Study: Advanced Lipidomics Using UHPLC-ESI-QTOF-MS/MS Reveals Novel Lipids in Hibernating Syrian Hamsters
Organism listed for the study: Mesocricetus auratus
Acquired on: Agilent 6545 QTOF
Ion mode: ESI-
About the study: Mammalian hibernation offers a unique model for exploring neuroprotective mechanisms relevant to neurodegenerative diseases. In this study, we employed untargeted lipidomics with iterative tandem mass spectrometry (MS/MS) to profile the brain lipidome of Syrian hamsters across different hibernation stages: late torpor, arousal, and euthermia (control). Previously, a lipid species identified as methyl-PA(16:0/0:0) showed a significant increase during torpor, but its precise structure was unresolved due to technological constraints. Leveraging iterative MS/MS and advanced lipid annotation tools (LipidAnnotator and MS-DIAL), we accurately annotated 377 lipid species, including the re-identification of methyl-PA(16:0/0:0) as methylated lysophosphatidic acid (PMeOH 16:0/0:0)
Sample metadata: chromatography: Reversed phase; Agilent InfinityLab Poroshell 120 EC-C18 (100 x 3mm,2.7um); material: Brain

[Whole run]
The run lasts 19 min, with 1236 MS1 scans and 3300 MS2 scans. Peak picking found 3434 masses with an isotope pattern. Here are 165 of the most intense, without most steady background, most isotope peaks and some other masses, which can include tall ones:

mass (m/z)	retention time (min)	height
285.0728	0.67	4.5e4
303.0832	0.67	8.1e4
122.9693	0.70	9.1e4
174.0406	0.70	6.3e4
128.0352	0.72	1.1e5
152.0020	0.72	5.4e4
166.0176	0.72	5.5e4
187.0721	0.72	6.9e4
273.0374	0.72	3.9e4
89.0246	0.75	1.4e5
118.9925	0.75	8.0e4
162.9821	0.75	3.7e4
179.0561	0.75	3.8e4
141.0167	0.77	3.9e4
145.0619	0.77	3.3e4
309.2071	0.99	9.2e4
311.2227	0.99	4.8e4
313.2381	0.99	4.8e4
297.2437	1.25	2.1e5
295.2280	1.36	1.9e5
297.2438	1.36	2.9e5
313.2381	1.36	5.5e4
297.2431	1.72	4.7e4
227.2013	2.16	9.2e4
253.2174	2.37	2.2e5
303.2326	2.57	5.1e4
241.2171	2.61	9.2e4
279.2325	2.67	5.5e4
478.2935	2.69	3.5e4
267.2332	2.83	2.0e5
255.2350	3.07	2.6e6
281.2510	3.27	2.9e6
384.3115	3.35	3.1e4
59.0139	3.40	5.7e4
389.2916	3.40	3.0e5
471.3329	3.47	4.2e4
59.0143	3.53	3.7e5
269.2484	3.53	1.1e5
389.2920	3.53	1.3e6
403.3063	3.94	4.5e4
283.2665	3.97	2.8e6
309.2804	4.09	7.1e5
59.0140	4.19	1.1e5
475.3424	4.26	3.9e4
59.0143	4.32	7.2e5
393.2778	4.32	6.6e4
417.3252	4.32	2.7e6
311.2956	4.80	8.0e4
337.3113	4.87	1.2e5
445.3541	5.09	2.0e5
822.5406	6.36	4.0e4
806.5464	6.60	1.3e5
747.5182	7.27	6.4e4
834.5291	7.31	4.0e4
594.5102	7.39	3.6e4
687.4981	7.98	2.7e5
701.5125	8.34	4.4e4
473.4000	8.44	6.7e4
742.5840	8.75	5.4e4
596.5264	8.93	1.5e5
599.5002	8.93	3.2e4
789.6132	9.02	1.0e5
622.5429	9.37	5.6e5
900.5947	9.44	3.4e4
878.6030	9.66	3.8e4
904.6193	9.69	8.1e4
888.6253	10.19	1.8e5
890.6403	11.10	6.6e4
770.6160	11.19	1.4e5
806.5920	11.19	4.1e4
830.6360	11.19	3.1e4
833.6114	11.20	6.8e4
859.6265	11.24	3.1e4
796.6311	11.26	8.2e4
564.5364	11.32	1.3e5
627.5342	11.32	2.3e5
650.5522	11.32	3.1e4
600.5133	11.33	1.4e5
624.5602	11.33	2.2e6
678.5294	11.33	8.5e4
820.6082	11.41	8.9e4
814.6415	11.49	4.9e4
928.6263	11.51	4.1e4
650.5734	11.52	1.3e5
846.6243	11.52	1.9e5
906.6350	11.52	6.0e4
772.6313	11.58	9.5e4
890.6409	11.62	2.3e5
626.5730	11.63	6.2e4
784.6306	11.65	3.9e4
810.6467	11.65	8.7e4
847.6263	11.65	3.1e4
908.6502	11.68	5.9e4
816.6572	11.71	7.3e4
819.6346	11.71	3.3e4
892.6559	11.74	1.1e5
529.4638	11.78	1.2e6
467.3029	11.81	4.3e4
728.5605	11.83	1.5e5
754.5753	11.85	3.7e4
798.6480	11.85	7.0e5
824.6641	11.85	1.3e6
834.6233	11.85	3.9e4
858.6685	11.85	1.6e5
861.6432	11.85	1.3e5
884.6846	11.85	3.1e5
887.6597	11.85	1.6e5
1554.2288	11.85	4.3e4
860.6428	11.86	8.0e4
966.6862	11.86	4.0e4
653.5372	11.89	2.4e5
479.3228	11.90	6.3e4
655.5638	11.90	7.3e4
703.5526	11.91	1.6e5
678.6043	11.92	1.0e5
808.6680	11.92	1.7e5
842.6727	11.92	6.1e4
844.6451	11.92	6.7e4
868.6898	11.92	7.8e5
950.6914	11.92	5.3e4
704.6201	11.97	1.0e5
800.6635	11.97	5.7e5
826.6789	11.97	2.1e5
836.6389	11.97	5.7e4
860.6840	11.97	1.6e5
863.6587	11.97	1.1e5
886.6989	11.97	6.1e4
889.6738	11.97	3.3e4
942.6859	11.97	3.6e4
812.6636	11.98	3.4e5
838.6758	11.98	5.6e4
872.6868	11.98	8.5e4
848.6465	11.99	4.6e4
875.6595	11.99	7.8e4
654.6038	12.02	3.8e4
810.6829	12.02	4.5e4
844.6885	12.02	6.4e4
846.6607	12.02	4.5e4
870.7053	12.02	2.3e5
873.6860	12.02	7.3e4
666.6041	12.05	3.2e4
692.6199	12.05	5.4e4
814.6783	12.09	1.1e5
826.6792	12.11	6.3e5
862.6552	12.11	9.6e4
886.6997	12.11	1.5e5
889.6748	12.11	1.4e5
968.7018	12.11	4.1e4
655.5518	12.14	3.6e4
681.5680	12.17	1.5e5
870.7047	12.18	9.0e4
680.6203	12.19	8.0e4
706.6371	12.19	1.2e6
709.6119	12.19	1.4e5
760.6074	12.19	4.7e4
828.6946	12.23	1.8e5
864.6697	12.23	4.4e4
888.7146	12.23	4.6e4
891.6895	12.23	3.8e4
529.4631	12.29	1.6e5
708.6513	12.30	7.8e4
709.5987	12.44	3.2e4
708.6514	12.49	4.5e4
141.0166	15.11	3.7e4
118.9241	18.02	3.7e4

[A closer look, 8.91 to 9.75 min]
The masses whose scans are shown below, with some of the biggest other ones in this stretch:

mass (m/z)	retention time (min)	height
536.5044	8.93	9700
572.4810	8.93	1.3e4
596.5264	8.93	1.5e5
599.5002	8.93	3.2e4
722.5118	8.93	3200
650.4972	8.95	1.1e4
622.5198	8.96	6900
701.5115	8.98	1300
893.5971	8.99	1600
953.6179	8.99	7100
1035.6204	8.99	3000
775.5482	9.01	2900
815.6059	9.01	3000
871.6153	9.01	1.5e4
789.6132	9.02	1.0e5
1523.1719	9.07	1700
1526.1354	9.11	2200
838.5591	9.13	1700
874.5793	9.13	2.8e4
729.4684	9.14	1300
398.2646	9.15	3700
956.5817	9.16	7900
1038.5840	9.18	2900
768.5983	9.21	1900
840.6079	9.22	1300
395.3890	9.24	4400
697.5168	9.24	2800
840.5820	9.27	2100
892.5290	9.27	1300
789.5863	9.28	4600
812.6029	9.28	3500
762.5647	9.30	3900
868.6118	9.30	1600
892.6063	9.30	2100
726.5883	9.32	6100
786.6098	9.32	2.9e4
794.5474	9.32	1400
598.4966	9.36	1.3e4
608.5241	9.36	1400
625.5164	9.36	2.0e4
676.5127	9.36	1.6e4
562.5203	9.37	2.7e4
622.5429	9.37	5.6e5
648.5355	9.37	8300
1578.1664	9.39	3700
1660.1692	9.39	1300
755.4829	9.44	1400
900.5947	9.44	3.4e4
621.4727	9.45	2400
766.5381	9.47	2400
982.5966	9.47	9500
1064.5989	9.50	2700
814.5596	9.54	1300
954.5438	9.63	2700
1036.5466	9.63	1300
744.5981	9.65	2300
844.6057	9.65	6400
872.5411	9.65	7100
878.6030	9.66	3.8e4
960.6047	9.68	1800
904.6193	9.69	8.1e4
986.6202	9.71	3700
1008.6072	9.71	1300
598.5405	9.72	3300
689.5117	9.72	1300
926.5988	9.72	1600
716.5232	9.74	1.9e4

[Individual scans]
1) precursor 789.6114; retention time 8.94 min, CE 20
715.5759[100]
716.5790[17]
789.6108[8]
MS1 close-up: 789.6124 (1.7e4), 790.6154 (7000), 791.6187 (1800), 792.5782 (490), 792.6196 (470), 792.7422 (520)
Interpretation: Likely the lipid SM 36:1;O2 (C41H83N2O6P, [M+CH3COO]-). (p = 0.72).
Fragment ions: 789.6108 C43H86N2O8P- precursor; 715.5759 C40H80N2O6P- (loss of C3H6O2)

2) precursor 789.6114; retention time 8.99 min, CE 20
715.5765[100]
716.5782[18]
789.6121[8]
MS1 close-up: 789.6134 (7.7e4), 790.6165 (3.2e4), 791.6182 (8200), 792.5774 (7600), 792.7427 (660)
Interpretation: Likely the lipid SM 36:1;O2 (C41H83N2O6P, [M+CH3COO]-). (p = 0.72).
Fragment ions: 789.6121 C43H86N2O8P- precursor; 715.5765 C40H80N2O6P- (loss of C3H6O2)

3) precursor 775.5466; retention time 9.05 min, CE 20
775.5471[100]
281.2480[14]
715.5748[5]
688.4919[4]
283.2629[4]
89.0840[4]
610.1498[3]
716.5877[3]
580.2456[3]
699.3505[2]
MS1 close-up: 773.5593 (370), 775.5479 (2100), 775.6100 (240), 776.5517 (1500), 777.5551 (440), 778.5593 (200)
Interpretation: Ion formula probably C42H80O10P-.

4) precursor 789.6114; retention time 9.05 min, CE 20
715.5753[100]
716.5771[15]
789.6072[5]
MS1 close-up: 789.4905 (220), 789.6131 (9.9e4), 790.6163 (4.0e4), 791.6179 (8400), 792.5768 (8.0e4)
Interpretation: [M+CH3COO]- of SM 36:1;O2, C41H83N2O6P. (p = 0.93).
Fragment ions: 789.6072 C43H86N2O8P- precursor; 715.5753 C40H80N2O6P- (loss of C3H6O2)

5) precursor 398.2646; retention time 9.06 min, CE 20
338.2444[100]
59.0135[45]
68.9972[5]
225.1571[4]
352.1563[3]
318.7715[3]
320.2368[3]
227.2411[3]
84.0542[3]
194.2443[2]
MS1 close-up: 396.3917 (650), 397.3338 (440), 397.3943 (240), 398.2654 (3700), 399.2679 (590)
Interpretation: Losses from the precursor: C2H4O2 to 338.2444. By mass alone: 59.0135 C2H3O2-. Formula candidates: C20H36N3O5- 0.44.

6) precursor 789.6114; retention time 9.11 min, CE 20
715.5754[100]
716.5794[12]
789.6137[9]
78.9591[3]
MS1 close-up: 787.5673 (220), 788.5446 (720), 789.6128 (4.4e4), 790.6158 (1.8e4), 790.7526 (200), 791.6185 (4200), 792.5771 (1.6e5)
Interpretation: C43H86N2O8P-; most likely C41H83N2O6P as [M+CH3COO]-. No structure assigned. (p = 0.98).
Fragment ions: 789.6137 C43H86N2O8P- precursor; 715.5754 C40H80N2O6P- (loss of C3H6O2)

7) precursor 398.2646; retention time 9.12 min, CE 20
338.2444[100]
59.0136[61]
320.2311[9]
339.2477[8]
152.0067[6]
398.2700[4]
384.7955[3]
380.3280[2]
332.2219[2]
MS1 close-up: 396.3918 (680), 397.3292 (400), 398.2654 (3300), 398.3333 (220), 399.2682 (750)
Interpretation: Ion formula probably C20H36N3O5-. (p = 0.89).
Fragment ions: 338.2444 C18H32N3O3- (loss of C2H4O2); 59.0136 C2H3O2-

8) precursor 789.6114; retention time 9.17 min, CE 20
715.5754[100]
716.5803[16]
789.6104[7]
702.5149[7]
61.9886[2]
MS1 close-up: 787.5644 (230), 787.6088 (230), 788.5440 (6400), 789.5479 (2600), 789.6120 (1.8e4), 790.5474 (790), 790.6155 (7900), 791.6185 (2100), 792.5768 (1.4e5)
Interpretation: [M+CH3COO]- of SM 36:1;O2, C41H83N2O6P. (p = 0.93).
Fragment ions: 789.6104 C43H86N2O8P- precursor; 715.5754 C40H80N2O6P- (loss of C3H6O2)

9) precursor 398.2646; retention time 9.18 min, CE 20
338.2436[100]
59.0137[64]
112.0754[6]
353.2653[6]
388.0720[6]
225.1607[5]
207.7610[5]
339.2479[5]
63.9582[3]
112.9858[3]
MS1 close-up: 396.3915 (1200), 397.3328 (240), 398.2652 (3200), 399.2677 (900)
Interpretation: Losses from the precursor: C2H4O2 to 338.2436. By mass alone: 59.0137 C2H3O2-. Formula candidates: C20H36N3O5- 0.27.

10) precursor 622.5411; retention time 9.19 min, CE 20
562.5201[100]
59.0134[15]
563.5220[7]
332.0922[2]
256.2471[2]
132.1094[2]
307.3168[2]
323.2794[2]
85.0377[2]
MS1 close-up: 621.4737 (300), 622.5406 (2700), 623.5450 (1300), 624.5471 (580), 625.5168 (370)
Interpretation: Losses from the precursor: C2H4O2 to 562.5201. Formula candidates: C38H72NO5- 0.83. If right, neutral C36H69NO3, [M+CH3COO]-. If C38H72NO5-: fragment formulas: 562.5201 C36H68NO3-, 59.0134 C2H3O2-.

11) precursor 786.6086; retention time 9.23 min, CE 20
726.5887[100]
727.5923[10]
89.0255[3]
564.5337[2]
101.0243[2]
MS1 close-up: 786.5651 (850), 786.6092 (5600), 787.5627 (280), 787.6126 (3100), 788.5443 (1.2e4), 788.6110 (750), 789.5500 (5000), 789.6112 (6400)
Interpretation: [M+CH3COO]- of HexCer 36:1;O2, C42H81NO8. (p = 0.93).
Fragment ions: 726.5887 C42H80NO8- (loss of C2H4O2)

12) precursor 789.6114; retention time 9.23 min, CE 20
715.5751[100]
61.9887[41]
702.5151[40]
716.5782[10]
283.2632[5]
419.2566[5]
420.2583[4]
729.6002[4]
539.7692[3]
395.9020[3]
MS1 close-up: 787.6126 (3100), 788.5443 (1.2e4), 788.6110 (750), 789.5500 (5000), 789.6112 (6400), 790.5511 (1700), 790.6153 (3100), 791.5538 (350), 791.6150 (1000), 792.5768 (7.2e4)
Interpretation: Composition C43H86N2O8P-; not identified further. (p = 0.93).
Fragment ions: 715.5751 C40H80N2O6P- (loss of C3H6O2); 283.2632 C18H35O2-

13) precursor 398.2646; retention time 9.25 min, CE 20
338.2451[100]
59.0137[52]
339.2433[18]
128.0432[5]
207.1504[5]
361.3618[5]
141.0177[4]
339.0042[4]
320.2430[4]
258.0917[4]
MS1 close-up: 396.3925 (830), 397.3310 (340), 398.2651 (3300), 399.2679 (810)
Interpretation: By mass alone: 59.0137 C2H3O2-. Formula candidates: C20H36N3O5- 0.35.

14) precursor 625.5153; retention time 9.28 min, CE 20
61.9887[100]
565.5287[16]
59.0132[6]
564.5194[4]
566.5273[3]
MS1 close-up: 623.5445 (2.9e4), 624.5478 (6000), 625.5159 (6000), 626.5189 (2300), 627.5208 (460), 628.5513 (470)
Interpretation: By mass alone: 59.0132 C2H3O2-. Formula candidates: C36H69N2O6- 0.63.

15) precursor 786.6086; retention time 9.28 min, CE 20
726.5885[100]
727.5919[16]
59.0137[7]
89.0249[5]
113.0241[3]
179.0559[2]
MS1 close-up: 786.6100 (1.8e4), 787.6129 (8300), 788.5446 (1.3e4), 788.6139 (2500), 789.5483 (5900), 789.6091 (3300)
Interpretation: [M+CH3COO]- of HexCer 36:1;O2, C42H81NO8. (p = 0.94).
Fragment ions: 726.5885 C42H80NO8- (loss of C2H4O2); 89.0249 C3H5O3-; 59.0137 C2H3O2-

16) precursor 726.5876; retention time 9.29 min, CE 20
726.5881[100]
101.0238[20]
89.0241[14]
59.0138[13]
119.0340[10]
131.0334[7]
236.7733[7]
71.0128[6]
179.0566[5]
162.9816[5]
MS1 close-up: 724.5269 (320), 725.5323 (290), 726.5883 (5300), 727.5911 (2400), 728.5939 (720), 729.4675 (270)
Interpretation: Elutes with scan 11, and the two masses fit one molecule, C42H81NO8, as [M+CH3COO]- there and [M-H]- here. Likely the lipid HexCer 36:1;O2 (C42H81NO8, [M-H]-). (p = 0.75).
Fragment ions: 726.5881 C42H80NO8- precursor; 179.0566 C6H11O6-; 119.0340 C4H7O4-; 101.0238 C4H5O3-; 89.0241 C3H5O3-; 71.0128 C3H3O2-; 59.0138 C2H3O2-

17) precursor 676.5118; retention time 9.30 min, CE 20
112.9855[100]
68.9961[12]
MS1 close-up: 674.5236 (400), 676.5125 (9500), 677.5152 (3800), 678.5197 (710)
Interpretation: [M+CF3COO]- of Cer 36:2;O2, C36H69NO3. Another ion of the same compound would help confirm this. (p = 0.91).
Fragment ions: 112.9855 C2F3O2-; 68.9961 CF3-

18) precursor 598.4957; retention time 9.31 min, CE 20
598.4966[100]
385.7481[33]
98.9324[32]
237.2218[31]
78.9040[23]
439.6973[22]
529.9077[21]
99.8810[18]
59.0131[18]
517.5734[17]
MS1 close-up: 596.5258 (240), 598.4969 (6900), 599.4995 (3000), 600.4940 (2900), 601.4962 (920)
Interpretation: Comes out with scan 17, and together they fit one molecule, C36H69NO3, as [M+CF3COO]- there and [M+Cl]- here. That would make the ion C36H69ClNO3-.

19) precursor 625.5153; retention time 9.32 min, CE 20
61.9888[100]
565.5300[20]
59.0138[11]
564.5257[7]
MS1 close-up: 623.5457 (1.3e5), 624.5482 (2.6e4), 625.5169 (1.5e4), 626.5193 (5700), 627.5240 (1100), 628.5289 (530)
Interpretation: Elutes with scan 17, and together they fit one molecule, C36H69NO3, as [M+CF3COO]- there and [M+NO3]- here. Without that clue: By mass alone: 59.0138 C2H3O2-. Formula candidates: C36H69N2O6- 0.76.

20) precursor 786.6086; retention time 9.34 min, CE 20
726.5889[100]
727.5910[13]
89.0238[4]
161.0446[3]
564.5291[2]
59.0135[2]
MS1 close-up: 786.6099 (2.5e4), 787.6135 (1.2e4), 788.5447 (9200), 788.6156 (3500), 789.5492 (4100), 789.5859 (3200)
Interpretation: [M+CH3COO]- of HexCer 36:1;O2, C42H81NO8. (p = 0.94).
Fragment ions: 726.5889 C42H80NO8- (loss of C2H4O2); 89.0238 C3H5O3-

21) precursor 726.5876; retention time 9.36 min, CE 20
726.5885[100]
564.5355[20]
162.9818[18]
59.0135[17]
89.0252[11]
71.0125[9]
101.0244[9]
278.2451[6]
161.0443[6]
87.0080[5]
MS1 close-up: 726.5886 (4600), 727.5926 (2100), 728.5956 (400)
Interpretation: Comes out with scan 11, and the two masses fit one molecule, C42H81NO8, as [M+CH3COO]- there and [M-H]- here. The ion is then C42H80NO8-.

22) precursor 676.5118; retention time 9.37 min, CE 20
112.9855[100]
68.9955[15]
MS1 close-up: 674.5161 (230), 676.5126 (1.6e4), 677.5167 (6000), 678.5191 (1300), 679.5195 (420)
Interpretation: [M+CF3COO]- of Cer 36:2;O2, C36H69NO3. Another ion of the same compound would help confirm this. (p = 0.91).
Fragment ions: 112.9855 C2F3O2-; 68.9955 CF3-

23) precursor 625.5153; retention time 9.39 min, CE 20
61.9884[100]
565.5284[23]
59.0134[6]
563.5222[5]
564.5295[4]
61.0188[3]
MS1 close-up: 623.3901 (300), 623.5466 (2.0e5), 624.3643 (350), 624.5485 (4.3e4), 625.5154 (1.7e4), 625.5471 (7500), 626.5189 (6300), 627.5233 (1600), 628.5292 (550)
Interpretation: Comes out with scan 17, and together they fit one molecule, C36H69NO3, as [M+CF3COO]- there and [M+NO3]- here. From this scan alone: By mass alone: 59.0134 C2H3O2-. Formula candidates: C36H69N2O6- 0.73.

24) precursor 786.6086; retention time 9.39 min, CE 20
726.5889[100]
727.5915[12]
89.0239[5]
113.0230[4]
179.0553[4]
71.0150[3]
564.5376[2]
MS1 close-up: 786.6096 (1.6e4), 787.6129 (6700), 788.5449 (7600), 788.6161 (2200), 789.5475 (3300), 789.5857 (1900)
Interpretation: [M+CH3COO]- of HexCer 36:1;O2, C42H81NO8. (p = 0.94).
Fragment ions: 726.5889 C42H80NO8- (loss of C2H4O2); 89.0239 C3H5O3-

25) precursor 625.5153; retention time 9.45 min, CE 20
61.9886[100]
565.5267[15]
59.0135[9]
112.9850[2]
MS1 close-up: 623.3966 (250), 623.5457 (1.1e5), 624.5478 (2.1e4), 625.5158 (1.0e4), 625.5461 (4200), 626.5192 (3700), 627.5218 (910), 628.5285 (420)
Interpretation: Elutes with scan 17, and together they fit one molecule, C36H69NO3, as [M+CF3COO]- there and [M+NO3]- here. Going by this scan only: By mass alone: 59.0135 C2H3O2-. Formula candidates: C36H69N2O6- 0.70.

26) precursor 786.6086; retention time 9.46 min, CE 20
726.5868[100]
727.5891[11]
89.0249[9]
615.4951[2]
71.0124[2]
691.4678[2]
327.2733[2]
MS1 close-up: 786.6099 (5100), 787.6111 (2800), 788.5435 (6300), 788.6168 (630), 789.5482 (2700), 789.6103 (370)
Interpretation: Losses from the precursor: C2H4O2 to 726.5868. By mass alone: 89.0249 C3H5O3-. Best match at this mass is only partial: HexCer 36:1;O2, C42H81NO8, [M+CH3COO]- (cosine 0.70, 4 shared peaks).

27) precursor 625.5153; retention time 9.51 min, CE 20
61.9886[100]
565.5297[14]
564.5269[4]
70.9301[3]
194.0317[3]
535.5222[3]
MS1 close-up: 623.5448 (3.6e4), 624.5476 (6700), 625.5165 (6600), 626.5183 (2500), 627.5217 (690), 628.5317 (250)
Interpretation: This mass peaks at the same time as that of scan 17, and the two masses fit one molecule, C36H69NO3, as [M+CF3COO]- there and [M+NO3]- here. Going by this scan only: Formula candidates: C36H69N2O6- 0.72.

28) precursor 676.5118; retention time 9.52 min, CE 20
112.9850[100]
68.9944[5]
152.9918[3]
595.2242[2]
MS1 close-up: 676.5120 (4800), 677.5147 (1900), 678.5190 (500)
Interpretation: Likely the lipid Cer 36:2;O2 (C36H69NO3, [M+CF3COO]-). Another ion of the same compound would help confirm this. (p = 0.70).
Fragment ions: 112.9850 C2F3O2-

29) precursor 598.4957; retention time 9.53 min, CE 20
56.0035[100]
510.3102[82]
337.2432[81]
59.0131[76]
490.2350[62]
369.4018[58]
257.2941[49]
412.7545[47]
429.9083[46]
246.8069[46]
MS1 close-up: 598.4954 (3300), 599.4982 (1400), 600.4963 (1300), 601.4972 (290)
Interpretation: This mass peaks at the same time as that of scan 17, and together they fit one molecule, C36H69NO3, as [M+CF3COO]- there and [M+Cl]- here. The ion is then C36H69ClNO3-.

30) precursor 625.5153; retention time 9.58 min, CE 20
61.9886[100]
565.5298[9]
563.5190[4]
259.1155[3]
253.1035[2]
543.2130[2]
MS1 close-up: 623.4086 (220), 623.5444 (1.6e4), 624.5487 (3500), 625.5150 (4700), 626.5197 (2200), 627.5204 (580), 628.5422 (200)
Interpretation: This mass peaks at the same time as that of scan 17, and the two masses fit one molecule, C36H69NO3, as [M+CF3COO]- there and [M+NO3]- here. Without that clue: Formula candidates: C36H69N2O6- 0.61.

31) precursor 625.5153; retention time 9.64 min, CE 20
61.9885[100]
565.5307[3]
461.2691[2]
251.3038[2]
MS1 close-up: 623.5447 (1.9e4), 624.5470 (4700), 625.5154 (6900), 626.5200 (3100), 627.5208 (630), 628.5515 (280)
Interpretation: This mass peaks at the same time as that of scan 17, and the two masses fit one molecule, C36H69NO3, as [M+CF3COO]- there and [M+NO3]- here. Going by this scan only: Formula candidates: C36H69N2O6- 0.73.

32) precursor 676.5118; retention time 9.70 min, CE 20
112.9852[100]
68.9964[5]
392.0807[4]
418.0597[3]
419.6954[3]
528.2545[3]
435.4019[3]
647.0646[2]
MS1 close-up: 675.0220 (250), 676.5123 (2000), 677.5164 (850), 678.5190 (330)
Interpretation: Likely inorganic or metal-containing ion. (p = 0.65)

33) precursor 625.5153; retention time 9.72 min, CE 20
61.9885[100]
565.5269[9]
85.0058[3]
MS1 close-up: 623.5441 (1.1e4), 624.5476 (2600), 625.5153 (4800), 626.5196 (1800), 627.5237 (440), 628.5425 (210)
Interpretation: This mass peaks at the same time as that of scan 17, and together they fit one molecule, C36H69NO3, as [M+CF3COO]- there and [M+NO3]- here. From this scan alone: Formula candidates: C36H69N2O6- 0.61.

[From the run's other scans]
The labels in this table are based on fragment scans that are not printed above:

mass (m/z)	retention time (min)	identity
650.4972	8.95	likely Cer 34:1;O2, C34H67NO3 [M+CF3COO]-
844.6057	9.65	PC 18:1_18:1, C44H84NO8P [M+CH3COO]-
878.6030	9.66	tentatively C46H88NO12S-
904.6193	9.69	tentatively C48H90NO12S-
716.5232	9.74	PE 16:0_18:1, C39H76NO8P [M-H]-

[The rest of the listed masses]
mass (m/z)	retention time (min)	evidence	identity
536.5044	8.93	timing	probably [M-H]- of the molecule that gives 650.4972 (likely Cer 34:1;O2)
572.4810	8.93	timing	probably [M+Cl]- of the molecule that gives 650.4972 (likely Cer 34:1;O2)
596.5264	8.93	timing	probably [M+CH3COO]- of the molecule that gives 650.4972 (likely Cer 34:1;O2)
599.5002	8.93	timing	probably [M+NO3]- of the molecule that gives 650.4972 (likely Cer 34:1;O2)
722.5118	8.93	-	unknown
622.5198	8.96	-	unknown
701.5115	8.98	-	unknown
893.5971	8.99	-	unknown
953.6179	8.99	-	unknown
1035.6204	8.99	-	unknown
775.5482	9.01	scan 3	tentatively C42H80O10P-
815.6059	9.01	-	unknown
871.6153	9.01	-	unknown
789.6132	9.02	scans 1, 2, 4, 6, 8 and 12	likely SM 36:1;O2, C41H83N2O6P [M+CH3COO]-
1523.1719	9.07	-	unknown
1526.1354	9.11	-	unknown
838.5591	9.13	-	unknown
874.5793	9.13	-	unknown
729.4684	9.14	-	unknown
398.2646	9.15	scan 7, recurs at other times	tentatively C20H36N3O5- (perhaps background, or a peak's tail)
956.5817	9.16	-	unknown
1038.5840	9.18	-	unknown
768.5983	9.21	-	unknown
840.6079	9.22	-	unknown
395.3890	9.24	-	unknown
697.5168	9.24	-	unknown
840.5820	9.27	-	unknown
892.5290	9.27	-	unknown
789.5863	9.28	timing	probably [M+NO3]- of the molecule that gives 786.6098 (HexCer 36:1;O2)
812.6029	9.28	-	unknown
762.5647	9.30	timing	probably [M+Cl]- of the molecule that gives 786.6098 (HexCer 36:1;O2)
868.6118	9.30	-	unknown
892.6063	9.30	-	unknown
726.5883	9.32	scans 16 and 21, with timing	probably [M-H]- of the molecule that gives 786.6098 (HexCer 36:1;O2)
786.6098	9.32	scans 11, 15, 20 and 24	HexCer 36:1;O2, C42H81NO8 [M+CH3COO]-
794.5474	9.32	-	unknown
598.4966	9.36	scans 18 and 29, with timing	probably [M+Cl]- of the molecule that gives 676.5127 (likely Cer 36:2;O2)
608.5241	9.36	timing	probably [M+HCOO]- of the molecule that gives 676.5127 (likely Cer 36:2;O2)
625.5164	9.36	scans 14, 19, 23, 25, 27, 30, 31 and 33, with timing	probably [M+NO3]- of the molecule that gives 676.5127 (likely Cer 36:2;O2)
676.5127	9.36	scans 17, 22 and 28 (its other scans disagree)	likely Cer 36:2;O2, C36H69NO3 [M+CF3COO]-
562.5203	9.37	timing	probably [M-H]- of the molecule that gives 676.5127 (likely Cer 36:2;O2)
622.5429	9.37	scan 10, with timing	probably [M+CH3COO]- of the molecule that gives 676.5127 (likely Cer 36:2;O2)
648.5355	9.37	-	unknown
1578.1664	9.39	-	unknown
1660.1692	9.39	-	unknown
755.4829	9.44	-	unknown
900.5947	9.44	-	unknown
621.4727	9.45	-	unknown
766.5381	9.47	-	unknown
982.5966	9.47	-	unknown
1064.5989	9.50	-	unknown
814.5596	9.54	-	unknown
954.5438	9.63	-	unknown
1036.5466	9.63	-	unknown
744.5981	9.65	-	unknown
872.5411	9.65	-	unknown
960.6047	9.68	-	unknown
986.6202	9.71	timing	probably [M-H+CH3COONa]- of the molecule that gives 904.6193 (tentatively C48H91NO12S)
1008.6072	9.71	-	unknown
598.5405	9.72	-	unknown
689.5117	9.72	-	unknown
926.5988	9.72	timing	probably [M+Na-2H]- of the molecule that gives 904.6193 (tentatively C48H91NO12S)

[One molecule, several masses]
- At 8.95 min, 5 masses probably come from one molecule, likely Cer 34:1;O2 (C34H67NO3): 650.4972 [M+CF3COO]-, 536.5044 [M-H]-, 596.5264 [M+CH3COO]-, 572.4810 [M+Cl]- and 599.5002 [M+NO3]-.
- At 9.32 min, 4 masses probably come from one molecule, HexCer 36:1;O2 (C42H81NO8): 786.6098 [M+CH3COO]-, 726.5883 [M-H]-, 762.5647 [M+Cl]- and 789.5863 [M+NO3]-.
- At 9.36 min, 6 masses probably come from one molecule, likely Cer 36:2;O2 (C36H69NO3): 676.5127 [M+CF3COO]-, 562.5203 [M-H]-, 608.5241 [M+HCOO]-, 622.5429 [M+CH3COO]-, 598.4966 [M+Cl]- and 625.5164 [M+NO3]-.
- At 9.69 min, 3 masses probably come from one molecule, C48H91NO12S: 904.6193 [M-H]-, 926.5988 [M+Na-2H]- and 986.6202 [M-H+CH3COONa]-.